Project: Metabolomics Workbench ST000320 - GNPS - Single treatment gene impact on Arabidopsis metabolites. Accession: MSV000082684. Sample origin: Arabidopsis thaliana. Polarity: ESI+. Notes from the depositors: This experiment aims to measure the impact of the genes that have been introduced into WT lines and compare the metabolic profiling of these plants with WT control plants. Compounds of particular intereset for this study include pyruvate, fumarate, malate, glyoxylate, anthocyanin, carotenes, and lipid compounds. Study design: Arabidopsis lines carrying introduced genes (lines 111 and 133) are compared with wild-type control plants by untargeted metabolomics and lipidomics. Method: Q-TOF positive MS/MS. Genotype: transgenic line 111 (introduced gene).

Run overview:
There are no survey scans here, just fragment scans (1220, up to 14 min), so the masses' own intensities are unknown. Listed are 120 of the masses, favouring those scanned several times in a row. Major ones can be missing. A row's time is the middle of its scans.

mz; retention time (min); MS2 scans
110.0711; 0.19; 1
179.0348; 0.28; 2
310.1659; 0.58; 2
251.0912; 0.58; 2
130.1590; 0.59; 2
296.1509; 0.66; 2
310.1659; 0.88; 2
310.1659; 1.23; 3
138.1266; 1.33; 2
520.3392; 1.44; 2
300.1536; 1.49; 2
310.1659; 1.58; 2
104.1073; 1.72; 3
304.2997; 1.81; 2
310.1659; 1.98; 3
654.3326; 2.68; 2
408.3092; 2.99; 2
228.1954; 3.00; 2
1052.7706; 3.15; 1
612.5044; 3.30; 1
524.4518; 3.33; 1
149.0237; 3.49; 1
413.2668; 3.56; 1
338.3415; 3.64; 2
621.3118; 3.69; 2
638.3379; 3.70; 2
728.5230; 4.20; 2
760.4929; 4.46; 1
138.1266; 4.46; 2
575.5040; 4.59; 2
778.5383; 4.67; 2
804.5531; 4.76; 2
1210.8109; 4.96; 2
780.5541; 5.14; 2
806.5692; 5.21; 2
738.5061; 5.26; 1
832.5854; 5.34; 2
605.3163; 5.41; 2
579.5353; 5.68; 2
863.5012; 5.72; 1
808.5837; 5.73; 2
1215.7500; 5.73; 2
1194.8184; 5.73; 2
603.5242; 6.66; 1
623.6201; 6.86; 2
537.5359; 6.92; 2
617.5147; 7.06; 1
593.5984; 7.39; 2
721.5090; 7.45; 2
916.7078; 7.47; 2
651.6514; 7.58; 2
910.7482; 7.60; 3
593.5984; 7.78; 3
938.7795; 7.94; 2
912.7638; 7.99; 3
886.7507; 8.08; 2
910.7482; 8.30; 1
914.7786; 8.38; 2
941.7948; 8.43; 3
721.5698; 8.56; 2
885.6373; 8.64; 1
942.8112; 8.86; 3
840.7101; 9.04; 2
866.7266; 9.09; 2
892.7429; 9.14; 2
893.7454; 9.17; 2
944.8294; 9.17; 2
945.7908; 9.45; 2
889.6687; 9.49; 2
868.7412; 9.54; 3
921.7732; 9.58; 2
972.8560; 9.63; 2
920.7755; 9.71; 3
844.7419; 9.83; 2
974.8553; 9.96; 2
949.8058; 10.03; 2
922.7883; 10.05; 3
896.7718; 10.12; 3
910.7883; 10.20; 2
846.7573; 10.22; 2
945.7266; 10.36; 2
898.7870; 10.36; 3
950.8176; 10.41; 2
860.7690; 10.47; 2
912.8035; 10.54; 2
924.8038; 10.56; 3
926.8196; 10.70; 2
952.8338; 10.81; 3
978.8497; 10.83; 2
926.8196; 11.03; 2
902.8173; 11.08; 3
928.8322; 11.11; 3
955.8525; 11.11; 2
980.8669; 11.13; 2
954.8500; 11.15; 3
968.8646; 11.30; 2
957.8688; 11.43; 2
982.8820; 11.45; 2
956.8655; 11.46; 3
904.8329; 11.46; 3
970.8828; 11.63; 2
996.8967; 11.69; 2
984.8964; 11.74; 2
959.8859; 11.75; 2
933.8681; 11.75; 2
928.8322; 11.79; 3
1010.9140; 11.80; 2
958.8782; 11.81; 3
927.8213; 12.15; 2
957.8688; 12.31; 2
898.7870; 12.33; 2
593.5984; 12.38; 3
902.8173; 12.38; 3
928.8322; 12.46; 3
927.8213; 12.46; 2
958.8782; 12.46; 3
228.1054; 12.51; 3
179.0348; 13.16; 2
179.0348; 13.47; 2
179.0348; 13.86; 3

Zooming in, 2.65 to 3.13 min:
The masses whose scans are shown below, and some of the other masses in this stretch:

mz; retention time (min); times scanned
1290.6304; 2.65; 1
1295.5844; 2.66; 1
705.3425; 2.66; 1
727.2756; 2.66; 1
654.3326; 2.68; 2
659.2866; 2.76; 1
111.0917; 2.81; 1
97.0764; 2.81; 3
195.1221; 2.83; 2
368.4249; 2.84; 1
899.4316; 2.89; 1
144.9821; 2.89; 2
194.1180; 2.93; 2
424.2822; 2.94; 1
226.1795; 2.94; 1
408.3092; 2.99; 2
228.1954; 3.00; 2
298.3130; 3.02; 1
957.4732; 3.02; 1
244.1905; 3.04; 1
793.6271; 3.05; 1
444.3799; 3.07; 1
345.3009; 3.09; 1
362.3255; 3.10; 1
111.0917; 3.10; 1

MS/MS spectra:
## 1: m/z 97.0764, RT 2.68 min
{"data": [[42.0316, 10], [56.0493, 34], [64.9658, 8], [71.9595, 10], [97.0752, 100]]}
The ion is C5H9N2+.
Peak assignments: 97.0752 C5H9N2+ (precursor); 56.0493 C3H6N+ (C2H3N lost)

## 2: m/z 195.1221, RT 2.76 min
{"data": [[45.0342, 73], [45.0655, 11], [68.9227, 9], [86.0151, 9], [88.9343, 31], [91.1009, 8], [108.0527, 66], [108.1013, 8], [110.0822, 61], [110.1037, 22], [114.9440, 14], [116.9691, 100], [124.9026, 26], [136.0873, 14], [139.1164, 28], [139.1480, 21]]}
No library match. No formula scored well. Small ions: 45.0342 C2H5O+.

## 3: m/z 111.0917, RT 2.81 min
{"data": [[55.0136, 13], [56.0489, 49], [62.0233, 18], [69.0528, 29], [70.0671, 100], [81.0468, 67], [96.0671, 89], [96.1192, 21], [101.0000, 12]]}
The ion is C6H11N2+. This scan alone may not settle the call. Much of the strong signal is not assigned to this ion.

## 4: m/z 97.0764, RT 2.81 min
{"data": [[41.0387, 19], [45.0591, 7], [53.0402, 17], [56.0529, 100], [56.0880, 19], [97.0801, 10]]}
The ion is C5H9N2+. This scan alone may not settle the call. Much of the strong signal is not assigned to this ion.

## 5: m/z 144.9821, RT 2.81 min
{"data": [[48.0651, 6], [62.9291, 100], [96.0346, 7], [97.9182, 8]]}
Tentative composition C2H7ClO3P+. Much of the strong signal is not assigned to this ion.

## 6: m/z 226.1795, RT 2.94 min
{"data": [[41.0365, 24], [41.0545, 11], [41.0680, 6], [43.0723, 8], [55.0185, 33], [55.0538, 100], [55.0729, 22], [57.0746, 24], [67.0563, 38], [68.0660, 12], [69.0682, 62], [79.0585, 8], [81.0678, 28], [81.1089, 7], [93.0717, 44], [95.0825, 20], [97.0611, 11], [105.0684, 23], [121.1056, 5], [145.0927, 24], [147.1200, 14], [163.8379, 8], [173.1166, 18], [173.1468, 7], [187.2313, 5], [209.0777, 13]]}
Tentative composition C13H24NO2+. Much of the strong signal is not assigned to this ion.

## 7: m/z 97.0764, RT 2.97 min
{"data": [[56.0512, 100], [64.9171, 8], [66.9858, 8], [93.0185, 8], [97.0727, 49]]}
The ion is C5H9N2+. This scan alone may not settle the call. Much of the strong signal is not assigned to this ion.

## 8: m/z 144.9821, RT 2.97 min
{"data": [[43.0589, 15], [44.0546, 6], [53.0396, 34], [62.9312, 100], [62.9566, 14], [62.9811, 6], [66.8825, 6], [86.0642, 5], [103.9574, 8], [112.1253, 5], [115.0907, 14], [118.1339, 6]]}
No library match. No formula scored well.

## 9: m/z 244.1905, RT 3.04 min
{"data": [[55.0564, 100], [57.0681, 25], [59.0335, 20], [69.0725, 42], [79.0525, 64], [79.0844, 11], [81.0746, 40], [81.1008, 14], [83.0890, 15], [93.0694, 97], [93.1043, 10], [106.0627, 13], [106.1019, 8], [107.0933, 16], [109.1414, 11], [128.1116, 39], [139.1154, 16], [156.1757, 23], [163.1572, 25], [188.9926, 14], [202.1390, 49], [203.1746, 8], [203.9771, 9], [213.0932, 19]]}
Tentative composition C13H26NO3+. Much of the strong signal is not assigned to this ion.

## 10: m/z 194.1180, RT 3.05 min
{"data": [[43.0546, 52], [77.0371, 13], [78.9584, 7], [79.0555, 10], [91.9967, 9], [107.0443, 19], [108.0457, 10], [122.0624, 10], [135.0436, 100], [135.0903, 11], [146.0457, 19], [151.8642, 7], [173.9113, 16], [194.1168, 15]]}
The ion is C11H16NO2+.
Peak assignments: 194.1168 C11H16NO2+ (precursor); 135.0436 C8H7O2+ (C3H9N lost); 43.0546 C3H7+ (C8H9NO2 lost)

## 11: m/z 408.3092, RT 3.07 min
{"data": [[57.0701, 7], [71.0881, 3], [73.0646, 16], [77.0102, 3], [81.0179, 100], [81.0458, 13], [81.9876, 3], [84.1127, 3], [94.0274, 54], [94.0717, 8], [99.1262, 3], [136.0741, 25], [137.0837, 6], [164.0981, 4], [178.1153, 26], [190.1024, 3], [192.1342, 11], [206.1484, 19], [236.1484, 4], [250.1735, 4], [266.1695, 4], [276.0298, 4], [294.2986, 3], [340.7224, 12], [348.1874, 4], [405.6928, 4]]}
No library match. No formula scored well. Small ions: 81.0458 C4H5N2+, 57.0701 C4H9+.

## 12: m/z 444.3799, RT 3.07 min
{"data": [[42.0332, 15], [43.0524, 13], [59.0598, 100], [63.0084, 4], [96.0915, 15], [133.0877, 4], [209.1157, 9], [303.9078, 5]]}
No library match. Tentative formulas, best first: C24H50N3O4+, score 0.23. Small ions: 59.0598 C2H7N2+, 42.0332 C2H4N+.

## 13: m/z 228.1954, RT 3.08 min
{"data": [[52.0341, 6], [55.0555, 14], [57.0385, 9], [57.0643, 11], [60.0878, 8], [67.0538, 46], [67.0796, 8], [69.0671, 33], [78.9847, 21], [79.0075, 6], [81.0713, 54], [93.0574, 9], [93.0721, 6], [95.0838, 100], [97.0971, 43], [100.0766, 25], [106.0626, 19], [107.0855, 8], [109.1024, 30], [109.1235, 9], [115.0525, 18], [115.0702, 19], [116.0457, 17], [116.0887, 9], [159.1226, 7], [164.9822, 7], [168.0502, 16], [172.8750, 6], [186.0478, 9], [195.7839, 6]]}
The ion is C13H26NO2+. Much of the strong signal is not assigned to this ion.

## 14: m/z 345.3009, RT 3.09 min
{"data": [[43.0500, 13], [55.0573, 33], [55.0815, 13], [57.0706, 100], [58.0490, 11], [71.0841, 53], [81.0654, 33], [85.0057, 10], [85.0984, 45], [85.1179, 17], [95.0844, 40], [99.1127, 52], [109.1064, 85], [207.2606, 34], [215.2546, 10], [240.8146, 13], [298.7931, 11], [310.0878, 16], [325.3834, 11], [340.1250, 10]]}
Likely the lipid MG 17:0 (C20H40O4, [M+H]+). Much of the strong signal is not assigned to this ion.

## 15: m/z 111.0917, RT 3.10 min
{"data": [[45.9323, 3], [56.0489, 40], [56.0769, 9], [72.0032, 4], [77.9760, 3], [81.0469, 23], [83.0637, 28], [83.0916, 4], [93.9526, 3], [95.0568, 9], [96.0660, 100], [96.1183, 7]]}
The ion is C6H11N2+. This scan alone may not settle the call. Much of the strong signal is not assigned to this ion.

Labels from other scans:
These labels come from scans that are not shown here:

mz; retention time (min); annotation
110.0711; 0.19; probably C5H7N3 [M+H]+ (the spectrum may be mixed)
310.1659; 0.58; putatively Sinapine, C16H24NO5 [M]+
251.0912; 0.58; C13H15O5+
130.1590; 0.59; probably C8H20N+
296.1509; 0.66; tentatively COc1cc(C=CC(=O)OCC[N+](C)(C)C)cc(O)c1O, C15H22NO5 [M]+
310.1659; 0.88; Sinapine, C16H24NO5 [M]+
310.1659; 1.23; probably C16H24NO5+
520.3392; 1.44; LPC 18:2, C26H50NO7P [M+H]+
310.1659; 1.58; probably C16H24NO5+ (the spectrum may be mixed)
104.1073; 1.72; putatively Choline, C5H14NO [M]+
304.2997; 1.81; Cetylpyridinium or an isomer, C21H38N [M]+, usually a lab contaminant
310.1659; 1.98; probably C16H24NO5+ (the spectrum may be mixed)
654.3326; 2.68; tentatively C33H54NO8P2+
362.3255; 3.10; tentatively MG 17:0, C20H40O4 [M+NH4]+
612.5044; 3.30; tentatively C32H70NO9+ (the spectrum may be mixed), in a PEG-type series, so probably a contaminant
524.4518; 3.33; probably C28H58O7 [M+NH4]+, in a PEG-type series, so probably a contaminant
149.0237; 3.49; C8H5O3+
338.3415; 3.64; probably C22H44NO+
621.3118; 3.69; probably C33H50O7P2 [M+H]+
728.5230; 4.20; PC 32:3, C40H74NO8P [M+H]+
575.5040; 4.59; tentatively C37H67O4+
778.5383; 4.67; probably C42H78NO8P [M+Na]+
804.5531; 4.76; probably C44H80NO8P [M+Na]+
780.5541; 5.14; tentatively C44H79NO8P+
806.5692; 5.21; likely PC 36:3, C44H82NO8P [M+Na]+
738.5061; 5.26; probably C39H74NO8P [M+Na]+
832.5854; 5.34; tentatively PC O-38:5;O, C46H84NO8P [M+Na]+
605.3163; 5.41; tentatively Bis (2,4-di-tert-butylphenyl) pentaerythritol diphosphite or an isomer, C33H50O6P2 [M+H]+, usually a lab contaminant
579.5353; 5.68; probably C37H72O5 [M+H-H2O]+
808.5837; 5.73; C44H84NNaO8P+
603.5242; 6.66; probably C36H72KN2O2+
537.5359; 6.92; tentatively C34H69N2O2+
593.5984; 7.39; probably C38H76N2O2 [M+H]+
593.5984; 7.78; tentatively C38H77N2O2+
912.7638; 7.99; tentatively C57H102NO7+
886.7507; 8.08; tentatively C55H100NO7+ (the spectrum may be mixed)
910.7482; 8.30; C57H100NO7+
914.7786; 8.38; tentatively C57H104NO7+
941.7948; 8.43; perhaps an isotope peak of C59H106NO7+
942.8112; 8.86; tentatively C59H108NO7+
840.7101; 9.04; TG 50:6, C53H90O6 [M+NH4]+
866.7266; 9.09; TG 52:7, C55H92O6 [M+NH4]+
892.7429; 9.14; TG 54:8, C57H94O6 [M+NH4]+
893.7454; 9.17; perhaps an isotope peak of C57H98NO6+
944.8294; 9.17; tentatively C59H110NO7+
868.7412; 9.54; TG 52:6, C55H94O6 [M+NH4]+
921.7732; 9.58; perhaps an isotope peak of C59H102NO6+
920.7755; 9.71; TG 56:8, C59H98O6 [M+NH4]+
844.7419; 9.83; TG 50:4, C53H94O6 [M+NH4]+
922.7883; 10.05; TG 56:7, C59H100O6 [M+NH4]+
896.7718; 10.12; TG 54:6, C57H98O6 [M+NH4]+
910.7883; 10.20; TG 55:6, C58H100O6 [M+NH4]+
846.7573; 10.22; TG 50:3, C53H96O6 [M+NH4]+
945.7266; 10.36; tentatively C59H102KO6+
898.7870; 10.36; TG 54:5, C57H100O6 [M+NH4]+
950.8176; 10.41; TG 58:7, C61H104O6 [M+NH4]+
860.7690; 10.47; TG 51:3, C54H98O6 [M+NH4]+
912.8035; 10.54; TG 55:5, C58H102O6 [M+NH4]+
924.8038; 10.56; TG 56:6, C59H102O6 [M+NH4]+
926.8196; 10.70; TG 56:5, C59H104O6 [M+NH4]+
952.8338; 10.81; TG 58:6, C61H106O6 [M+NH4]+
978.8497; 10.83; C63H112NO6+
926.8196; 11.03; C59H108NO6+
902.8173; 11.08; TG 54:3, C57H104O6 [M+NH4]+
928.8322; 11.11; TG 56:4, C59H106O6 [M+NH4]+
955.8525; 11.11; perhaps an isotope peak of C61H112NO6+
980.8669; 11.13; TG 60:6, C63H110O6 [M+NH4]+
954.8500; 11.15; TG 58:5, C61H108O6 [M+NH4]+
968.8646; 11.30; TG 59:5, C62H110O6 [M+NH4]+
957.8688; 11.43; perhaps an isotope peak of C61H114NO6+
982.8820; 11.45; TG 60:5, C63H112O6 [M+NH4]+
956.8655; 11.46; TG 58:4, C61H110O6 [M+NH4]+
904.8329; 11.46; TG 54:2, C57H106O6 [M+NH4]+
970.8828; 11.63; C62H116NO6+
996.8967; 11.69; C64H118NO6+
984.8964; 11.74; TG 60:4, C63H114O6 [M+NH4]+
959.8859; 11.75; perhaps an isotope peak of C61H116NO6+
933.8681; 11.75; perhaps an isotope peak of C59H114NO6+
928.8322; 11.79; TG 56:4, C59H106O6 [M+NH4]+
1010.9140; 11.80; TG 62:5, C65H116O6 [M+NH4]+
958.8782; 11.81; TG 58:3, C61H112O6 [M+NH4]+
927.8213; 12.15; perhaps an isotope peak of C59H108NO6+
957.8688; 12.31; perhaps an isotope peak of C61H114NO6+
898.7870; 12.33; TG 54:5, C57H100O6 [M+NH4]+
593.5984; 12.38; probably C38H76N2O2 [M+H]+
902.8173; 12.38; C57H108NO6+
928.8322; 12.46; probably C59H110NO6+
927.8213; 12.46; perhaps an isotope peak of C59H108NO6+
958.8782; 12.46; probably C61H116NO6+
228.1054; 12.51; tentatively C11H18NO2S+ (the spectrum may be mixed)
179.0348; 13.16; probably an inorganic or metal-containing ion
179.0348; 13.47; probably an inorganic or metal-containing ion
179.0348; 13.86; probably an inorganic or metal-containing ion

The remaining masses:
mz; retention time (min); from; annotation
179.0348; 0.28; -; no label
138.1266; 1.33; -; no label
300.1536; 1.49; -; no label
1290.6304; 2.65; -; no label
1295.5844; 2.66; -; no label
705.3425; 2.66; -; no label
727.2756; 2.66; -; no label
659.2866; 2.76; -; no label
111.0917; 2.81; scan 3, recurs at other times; probably C6H11N2+ (the spectrum may be mixed) (perhaps background, or a peak's tail)
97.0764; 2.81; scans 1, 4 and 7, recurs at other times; C5H9N2+ (perhaps background, or a peak's tail)
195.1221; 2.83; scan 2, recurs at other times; no label (perhaps background, or a peak's tail)
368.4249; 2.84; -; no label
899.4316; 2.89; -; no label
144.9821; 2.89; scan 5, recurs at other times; tentatively C2H7ClO3P+ (the spectrum may be mixed) (perhaps background, or a peak's tail)
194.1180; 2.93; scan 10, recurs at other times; C11H16NO2+ (perhaps background, or a peak's tail)
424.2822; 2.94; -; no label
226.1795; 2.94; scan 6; tentatively C13H24NO2+ (the spectrum may be mixed)
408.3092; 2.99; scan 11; no label
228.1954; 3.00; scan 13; probably C13H26NO2+ (the spectrum may be mixed)
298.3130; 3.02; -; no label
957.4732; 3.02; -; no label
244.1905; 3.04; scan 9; tentatively C13H26NO3+ (the spectrum may be mixed)
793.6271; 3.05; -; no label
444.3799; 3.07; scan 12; no label
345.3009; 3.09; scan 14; likely MG 17:0, C20H40O4 [M+H]+ (the spectrum may be mixed)
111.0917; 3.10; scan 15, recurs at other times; probably C6H11N2+ (the spectrum may be mixed) (perhaps background, or a peak's tail)
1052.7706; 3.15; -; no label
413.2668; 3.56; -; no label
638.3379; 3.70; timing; probably [M+NH4]+ of the molecule that gives 621.3118 (C33H50O7P2)
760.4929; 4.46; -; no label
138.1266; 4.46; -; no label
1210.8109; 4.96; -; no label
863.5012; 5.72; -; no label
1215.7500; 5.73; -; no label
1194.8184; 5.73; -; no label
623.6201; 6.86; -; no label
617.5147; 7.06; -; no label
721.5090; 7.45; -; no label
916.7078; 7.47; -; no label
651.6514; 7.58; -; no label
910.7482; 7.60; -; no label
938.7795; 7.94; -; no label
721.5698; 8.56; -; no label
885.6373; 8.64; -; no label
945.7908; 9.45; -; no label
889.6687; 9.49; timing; probably [M+K]+ of the molecule that gives 868.7412 (TG 52:6)
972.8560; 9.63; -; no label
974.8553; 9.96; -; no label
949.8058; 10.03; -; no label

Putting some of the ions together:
- At 3.69 min, 2 masses probably come from one molecule, C33H50O7P2: 621.3118 [M+H]+ and 638.3379 [M+NH4]+.
- At 9.54 min, 2 masses probably come from one molecule, TG 52:6 (C55H94O6): 868.7412 [M+NH4]+ and 889.6687 [M+K]+.